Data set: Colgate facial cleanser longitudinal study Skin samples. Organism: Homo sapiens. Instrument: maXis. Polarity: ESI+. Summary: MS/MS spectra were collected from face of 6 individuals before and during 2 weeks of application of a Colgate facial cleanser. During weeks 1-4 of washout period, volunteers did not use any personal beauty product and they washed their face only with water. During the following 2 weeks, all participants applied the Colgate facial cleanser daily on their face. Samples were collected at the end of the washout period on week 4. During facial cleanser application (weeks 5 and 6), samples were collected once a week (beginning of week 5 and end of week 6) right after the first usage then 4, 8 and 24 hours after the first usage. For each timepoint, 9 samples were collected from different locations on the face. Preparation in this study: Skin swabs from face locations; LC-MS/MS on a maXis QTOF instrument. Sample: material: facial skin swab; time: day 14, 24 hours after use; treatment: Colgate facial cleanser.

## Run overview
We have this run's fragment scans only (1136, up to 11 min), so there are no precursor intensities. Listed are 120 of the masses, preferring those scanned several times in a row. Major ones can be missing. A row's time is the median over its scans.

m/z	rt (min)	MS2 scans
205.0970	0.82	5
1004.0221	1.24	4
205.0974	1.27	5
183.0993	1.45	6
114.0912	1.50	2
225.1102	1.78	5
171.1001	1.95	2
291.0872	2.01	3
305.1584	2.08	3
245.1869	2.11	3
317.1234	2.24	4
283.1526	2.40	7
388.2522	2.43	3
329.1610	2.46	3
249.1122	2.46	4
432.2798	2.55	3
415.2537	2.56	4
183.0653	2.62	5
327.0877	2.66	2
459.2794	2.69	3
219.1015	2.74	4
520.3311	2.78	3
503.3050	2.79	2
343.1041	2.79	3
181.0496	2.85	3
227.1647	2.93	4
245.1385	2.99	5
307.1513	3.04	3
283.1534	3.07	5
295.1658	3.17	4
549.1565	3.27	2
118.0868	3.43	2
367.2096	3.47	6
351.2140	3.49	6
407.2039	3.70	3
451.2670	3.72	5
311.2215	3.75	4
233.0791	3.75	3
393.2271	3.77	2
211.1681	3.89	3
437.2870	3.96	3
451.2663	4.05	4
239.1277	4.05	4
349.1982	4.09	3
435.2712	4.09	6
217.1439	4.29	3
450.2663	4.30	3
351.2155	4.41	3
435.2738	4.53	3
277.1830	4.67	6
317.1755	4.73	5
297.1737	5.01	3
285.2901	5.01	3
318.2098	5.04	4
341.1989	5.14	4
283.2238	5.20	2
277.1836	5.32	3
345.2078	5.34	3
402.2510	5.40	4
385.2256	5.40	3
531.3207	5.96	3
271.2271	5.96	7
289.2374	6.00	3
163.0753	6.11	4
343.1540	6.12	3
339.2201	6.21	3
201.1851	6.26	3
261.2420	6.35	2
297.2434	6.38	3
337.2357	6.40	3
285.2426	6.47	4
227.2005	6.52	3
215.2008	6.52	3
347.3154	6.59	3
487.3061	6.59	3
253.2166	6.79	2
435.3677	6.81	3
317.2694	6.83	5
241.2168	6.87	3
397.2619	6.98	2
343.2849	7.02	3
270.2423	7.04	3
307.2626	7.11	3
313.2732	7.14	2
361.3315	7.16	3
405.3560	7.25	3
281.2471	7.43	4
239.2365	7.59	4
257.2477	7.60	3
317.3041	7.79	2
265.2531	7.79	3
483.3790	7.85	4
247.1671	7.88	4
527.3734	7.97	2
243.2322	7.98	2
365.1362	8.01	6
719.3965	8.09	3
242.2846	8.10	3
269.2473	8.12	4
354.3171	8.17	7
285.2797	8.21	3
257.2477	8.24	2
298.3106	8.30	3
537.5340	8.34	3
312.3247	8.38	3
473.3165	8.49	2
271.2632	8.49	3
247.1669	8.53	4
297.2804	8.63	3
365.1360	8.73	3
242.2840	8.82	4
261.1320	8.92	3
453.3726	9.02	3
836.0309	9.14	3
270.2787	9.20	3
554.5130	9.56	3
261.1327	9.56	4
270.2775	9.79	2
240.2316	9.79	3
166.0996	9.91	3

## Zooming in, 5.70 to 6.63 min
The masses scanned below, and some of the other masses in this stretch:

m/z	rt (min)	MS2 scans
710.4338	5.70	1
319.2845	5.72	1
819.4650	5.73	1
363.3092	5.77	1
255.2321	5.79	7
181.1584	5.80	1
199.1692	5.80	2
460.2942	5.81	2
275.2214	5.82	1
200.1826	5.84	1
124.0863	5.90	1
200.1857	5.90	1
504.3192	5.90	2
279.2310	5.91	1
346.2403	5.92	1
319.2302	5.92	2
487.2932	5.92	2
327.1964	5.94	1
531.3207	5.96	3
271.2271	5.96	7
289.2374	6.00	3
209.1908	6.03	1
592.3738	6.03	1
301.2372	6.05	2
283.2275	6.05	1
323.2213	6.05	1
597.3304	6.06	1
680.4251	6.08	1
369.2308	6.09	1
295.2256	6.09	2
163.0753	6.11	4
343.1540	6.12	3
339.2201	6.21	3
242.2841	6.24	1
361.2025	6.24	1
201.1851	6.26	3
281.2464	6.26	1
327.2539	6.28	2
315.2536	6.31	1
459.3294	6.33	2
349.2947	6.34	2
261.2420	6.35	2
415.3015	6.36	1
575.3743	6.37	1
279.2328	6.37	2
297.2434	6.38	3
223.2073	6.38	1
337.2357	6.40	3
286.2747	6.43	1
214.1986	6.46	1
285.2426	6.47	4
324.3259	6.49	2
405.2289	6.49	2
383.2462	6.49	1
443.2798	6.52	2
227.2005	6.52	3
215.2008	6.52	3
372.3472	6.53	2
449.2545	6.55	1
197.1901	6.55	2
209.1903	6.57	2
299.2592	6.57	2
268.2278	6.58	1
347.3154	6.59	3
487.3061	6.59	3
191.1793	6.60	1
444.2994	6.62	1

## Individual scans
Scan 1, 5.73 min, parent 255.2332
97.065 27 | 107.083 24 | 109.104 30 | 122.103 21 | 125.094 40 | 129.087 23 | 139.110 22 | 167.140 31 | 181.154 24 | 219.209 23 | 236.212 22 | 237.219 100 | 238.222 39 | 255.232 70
Best ion formula, uncertain: C16H31O2+. Some main peaks are unassigned, so the spectrum may be mixed.

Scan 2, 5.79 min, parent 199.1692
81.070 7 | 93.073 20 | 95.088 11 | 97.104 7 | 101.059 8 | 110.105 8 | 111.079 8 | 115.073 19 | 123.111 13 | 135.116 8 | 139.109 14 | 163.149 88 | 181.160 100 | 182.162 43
Composition C12H23O2+; not identified further. This scan alone may not settle the call.

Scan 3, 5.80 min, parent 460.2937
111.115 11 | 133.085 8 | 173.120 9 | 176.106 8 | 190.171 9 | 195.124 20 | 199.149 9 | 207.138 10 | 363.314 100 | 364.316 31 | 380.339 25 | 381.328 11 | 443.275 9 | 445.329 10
Composition C20H46NO8S+; not identified further. This scan alone may not settle the call.

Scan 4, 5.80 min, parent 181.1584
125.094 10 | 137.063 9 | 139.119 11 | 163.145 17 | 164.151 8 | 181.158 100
C12H21O+; most likely C12H20O as [M+H]+. No structure assigned.

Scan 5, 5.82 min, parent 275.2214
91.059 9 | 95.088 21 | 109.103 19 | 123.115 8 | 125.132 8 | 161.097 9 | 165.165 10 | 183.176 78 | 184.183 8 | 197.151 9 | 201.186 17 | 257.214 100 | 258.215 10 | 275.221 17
Composition C15H31O4+; not identified further. This scan alone may not settle the call.

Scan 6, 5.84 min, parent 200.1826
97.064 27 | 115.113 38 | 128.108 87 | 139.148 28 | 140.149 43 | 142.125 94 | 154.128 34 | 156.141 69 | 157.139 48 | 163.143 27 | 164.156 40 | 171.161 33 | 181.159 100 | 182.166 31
No confident match or formula.

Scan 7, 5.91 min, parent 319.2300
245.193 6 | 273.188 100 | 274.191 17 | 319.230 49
Precursor loses C2H6O to 273.188. Candidate ion formulas, none certain: C17H35O3S+ 0.81. The first would be C17H34O3S as [M+H]+. Assuming C17H35O3S+: peaks explained: 273.188 C15H29O2S+, 245.193 C14H29OS+.

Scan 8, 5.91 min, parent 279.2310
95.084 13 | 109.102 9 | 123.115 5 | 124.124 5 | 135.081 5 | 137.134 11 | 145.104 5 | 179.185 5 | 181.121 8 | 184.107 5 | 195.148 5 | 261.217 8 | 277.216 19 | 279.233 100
Composition C18H31O2+; not identified further.

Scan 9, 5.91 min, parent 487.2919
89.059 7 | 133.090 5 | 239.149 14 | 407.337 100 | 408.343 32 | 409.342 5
Best ion formula, uncertain: C22H47O9S+. This ion alone may not settle the call.
Annotated peaks: 407.337: C22H47O6+ | 239.149: C10H23O6+ | 89.059: C4H9O2+

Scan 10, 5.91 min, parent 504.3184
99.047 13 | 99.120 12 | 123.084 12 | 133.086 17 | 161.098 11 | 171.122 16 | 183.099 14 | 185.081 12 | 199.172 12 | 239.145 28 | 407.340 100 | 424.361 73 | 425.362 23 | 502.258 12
Best ion formula, uncertain: C22H50NO9S+. This scan alone may not settle the call.

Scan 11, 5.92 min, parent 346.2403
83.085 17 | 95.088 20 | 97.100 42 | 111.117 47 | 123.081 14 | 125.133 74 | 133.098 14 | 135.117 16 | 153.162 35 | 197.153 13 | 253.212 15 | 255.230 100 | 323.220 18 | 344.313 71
Best ion formula, uncertain: C18H36NO3S+.
Annotated peaks: 255.230: C16H31O2+ | 197.153: C12H21O2+ | 135.117: C10H15+ | 125.133: C9H17+ | 123.081: C8H11O+ | 111.117: C8H15+ | 97.100: C7H13+ | 83.085: C6H11+

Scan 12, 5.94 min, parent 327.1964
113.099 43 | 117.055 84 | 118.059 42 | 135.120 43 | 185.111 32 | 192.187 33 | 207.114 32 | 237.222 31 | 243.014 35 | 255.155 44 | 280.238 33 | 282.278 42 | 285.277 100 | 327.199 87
Best ion formula, uncertain: C18H31O3S+. This scan alone may not settle the call. Some main peaks are unassigned, so the spectrum may be mixed.

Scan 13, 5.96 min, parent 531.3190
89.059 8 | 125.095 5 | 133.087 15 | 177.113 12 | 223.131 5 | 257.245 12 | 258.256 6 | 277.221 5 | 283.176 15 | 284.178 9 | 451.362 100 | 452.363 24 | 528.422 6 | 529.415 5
Tentatively CCCCCCCCCCCCOCCOCCOCCOCCOCCOCCOS(=O)(=O)O or a related isomer (C24H50O10S, [M+H]+).
Annotated peaks: 451.362: C24H51O7+ | 283.176: C12H27O7+ | 277.221: C15H33O2S+ | 257.245: C16H33O2+ | 223.131: C13H19O3+ | 177.113: C8H17O4+ | 133.087: C6H13O3+ | 125.095: C8H13O+ | 89.059: C4H9O2+

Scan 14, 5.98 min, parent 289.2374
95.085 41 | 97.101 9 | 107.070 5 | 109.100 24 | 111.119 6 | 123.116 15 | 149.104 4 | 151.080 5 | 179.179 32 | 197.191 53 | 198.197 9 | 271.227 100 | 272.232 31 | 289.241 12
Tentatively the lipid MG 13:0 (C16H32O4, [M+H]+).
Annotated peaks: 271.227: C16H31O3+ | 197.191: C13H25O+ | 179.179: C13H23+ | 123.116: C9H15+ | 109.100: C8H13+ | 107.070: C4H11O3+ | 97.101: C7H13+ | 95.085: C7H11+

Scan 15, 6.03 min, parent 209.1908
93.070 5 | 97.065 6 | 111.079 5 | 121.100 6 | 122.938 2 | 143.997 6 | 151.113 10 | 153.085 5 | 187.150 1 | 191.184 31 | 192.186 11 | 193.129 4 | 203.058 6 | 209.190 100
Composition C14H25O+; not identified further. This scan alone may not settle the call.

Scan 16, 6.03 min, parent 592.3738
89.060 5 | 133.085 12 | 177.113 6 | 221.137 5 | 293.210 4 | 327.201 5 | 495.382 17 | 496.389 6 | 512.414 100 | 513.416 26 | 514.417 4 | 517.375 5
Best ion formula, uncertain: C26H58NO11S+.

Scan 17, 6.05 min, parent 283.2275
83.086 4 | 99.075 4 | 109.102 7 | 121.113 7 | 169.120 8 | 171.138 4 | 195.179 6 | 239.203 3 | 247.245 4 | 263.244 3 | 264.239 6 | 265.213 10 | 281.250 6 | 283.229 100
Low-mass fragments fit 109.102 C8H13+, 83.086 C6H11+.

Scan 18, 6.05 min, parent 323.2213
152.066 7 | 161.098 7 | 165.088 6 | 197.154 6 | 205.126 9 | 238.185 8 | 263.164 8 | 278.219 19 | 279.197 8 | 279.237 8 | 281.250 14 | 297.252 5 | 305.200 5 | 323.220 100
Best ion formula, uncertain: C19H31O4+. This scan alone may not settle the call.

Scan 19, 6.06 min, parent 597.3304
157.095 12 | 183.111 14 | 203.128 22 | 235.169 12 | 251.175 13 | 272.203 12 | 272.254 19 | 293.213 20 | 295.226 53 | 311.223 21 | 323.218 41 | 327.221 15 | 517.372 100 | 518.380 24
Best ion formula, uncertain: C26H54NaO11S+. This ion alone may not settle the call.
Annotated peaks: 517.372: C26H54NaO8+ | 311.223: C18H31O4+ | 293.213: C15H33O3S+ | 235.169: C15H23O2+ | 203.128: C10H19O4+

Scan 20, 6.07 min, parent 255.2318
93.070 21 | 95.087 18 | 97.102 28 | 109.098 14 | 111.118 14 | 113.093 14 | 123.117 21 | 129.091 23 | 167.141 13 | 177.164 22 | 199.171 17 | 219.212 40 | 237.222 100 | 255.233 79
Probably FA 16:1, C16H30O2, as [M+H]+.
Annotated peaks: 255.233: C16H31O2+ (precursor) | 237.222: C16H29O+ | 177.164: C13H21+ | 129.091: C7H13O2+ | 123.117: C9H15+ | 97.102: C7H13+ | 95.087: C7H11+ | 93.070: C7H9+

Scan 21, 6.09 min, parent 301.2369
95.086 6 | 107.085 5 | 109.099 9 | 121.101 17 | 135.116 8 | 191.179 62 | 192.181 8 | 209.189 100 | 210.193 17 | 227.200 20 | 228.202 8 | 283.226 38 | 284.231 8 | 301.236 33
Tentatively the lipid MG 14:1 (C17H32O4, [M+H]+).
Annotated peaks: 301.236: C17H33O4+ (precursor) | 283.226: C17H31O3+ | 227.200: C14H27O2+ | 209.189: C14H25O+ | 191.179: C14H23+ | 135.116: C10H15+ | 121.101: C9H13+ | 107.085: C8H11+ | 95.086: C7H11+

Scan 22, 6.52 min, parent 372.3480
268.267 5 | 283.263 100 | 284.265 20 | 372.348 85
Best ion formula, uncertain: C22H46NO3+. This scan alone may not settle the call.
Annotated peaks: 372.348: C22H46NO3+ (precursor) | 283.263: C18H35O2+

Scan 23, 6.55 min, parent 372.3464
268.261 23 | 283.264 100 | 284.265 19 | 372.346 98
Best ion formula, uncertain: C22H46NO3+. This scan alone may not settle the call.
Annotated peaks: 372.346: C22H46NO3+ (precursor) | 283.264: C18H35O2+ | 268.261: C17H34NO+

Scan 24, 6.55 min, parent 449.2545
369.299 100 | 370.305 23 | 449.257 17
Likely 2-[2-(2-tetradecoxyethoxy)ethoxy]ethyl hydrogen sulfate, CCCCCCCCCCCCCCOCCOCCOCCOS(=O)(=O)O or a close isomer (C20H42O7S, [M+Na]+).
Annotated peaks: 449.257: C20H42NaO7S+ (precursor) | 369.299: C20H42NaO4+

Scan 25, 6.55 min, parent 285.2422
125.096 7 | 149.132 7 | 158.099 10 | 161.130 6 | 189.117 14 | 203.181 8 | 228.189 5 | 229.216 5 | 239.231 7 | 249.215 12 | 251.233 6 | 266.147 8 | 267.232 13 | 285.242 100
C17H33O3+; most likely C17H32O3 as [M+H]+. No structure assigned.

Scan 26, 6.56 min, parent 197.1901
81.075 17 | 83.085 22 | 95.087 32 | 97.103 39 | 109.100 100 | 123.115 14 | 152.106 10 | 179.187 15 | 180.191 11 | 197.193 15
Composition C13H25O+; not identified further. This scan alone may not settle the call.

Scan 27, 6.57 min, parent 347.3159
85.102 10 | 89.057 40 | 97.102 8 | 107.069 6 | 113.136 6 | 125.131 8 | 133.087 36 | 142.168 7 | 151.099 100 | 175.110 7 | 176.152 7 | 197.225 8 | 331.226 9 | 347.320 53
Low-mass fragments fit 125.131 C9H17+, 97.102 C7H13+, 85.102 C6H13+.

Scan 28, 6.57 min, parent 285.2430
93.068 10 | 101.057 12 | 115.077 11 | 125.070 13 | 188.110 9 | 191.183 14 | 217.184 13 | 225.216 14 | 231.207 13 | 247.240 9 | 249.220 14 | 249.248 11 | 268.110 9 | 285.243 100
Best ion formula, uncertain: C17H33O3+. This scan alone may not settle the call.

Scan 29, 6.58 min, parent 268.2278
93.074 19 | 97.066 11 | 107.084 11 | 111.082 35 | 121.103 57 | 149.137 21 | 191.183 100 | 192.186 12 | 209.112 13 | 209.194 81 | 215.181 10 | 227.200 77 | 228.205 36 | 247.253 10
Best ion formula, uncertain: C16H30NO2+. Some main peaks are unassigned, so the spectrum may be mixed.

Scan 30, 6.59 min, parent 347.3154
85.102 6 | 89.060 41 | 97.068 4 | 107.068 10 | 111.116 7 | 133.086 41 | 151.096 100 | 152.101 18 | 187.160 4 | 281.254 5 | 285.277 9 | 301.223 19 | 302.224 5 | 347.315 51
C20H43O4+; most likely C20H42O4 as [M+H]+. No structure assigned. This scan alone may not settle the call.
Annotated peaks: 347.315: C20H43O4+ (precursor) | 285.277: C18H37O2+ | 151.096: C6H15O4+ | 111.116: C8H15+ | 85.102: C6H13+
Structure candidates for C20H42O4 [M+H]+, most likely first: 2-[2-(2-tetradecoxyethoxy)ethoxy]ethanol, CCCCCCCCCCCCCCOCCOCCOCCO 0.31 | 2-[2-(2-tetradecan-7-yloxyethoxy)ethoxy]ethanol, CCCCCCCC(CCCCCC)OCCOCCOCCO 0.03 | other 0.66

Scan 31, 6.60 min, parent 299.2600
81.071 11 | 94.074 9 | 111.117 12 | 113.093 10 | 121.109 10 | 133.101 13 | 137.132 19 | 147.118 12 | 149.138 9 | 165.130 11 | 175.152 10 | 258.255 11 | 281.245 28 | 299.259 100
Composition C18H35O3+; not identified further. This scan alone may not settle the call.

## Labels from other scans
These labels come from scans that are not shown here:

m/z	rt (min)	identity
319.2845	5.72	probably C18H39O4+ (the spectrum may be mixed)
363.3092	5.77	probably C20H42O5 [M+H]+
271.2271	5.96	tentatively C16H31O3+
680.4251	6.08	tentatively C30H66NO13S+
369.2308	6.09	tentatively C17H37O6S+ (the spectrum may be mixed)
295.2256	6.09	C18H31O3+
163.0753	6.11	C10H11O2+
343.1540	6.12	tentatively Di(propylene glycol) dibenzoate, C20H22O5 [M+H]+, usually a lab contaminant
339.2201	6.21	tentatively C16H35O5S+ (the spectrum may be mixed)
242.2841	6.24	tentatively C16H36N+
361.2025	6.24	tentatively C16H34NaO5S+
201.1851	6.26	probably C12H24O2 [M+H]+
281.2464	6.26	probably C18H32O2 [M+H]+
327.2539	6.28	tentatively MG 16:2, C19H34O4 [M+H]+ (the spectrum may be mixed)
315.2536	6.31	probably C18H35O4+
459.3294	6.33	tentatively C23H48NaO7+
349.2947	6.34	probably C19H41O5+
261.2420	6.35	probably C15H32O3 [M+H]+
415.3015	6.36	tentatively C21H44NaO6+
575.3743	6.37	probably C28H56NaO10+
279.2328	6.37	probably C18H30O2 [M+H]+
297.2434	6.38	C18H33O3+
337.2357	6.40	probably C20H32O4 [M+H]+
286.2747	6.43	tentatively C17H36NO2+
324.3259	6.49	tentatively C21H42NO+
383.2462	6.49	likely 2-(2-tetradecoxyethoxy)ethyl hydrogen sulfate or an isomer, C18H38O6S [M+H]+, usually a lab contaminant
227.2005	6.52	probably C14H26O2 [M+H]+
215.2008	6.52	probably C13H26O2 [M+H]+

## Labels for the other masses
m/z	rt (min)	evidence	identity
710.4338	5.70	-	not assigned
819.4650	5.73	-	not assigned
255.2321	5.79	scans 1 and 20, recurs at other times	likely FA 16:1, C16H30O2 [M+H]+ (perhaps background, or a peak's tail)
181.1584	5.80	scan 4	probably C12H20O [M+H]+
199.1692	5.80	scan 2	probably C12H23O2+
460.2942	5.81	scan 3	probably C20H46NO8S+
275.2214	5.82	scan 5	probably C15H31O4+
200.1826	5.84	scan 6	not assigned
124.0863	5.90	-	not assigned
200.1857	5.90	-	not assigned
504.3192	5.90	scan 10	tentatively C22H50NO9S+
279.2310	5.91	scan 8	probably C18H31O2+
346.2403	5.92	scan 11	tentatively C18H36NO3S+
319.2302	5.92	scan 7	not assigned
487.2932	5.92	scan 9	tentatively C22H47O9S+
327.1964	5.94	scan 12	tentatively C18H31O3S+ (the spectrum may be mixed)
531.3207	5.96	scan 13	tentatively CCCCCCCCCCCCOCCOCCOCCOCCOCCOCCOS(=O)(=O)O or an isomer, C24H50O10S [M+H]+, usually a lab contaminant
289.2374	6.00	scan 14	tentatively MG 13:0, C16H32O4 [M+H]+, often an added standard
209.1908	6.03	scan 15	probably C14H25O+
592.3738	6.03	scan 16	tentatively C26H58NO11S+
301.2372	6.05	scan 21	tentatively MG 14:1, C17H32O4 [M+H]+
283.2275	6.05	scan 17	not assigned
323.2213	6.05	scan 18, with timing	tentatively C19H31O4+, though it may just be [M+Na]+ of the molecule that gives 301.2372 (tentatively MG 14:1)
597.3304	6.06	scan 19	tentatively C26H54NaO11S+
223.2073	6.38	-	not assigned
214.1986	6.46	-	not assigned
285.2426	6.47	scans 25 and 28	probably C17H32O3 [M+H]+
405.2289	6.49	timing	probably [M+Na]+ of the molecule that gives 383.2462 (C18H38O6S), usually a lab contaminant
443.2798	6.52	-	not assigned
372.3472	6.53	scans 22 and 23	tentatively C22H46NO3+
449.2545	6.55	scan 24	likely 2-[2-(2-tetradecoxyethoxy)ethoxy]ethyl hydrogen sulfate or an isomer, C20H42O7S [M+Na]+, usually a lab contaminant
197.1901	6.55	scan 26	probably C13H25O+
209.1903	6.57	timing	probably [M+H-H2O]+ of the molecule that gives 227.2005 (C14H26O2)
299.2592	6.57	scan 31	probably C18H35O3+
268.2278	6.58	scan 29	tentatively C16H30NO2+ (the spectrum may be mixed)
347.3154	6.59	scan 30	probably C20H42O4 [M+H]+
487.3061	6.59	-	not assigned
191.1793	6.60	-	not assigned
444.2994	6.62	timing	probably [M+NH4]+ of the molecule that gives 449.2545 (C20H42O7S), usually a lab contaminant

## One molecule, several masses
- At 6.49 min, 2 masses probably come from one molecule, likely 2-(2-tetradecoxyethoxy)ethyl hydrogen sulfate or an isomer (C18H38O6S), usually a lab contaminant: 383.2462 [M+H]+ and 405.2289 [M+Na]+.
- At 6.52 min, 2 masses probably come from one molecule, C14H26O2: 227.2005 [M+H]+ and 209.1903 [M+H-H2O]+.
- At 6.55 min, 2 masses probably come from one molecule, likely 2-[2-(2-tetradecoxyethoxy)ethoxy]ethyl hydrogen sulfate or an isomer (C20H42O7S), usually a lab contaminant: 449.2545 [M+Na]+ and 444.2994 [M+NH4]+.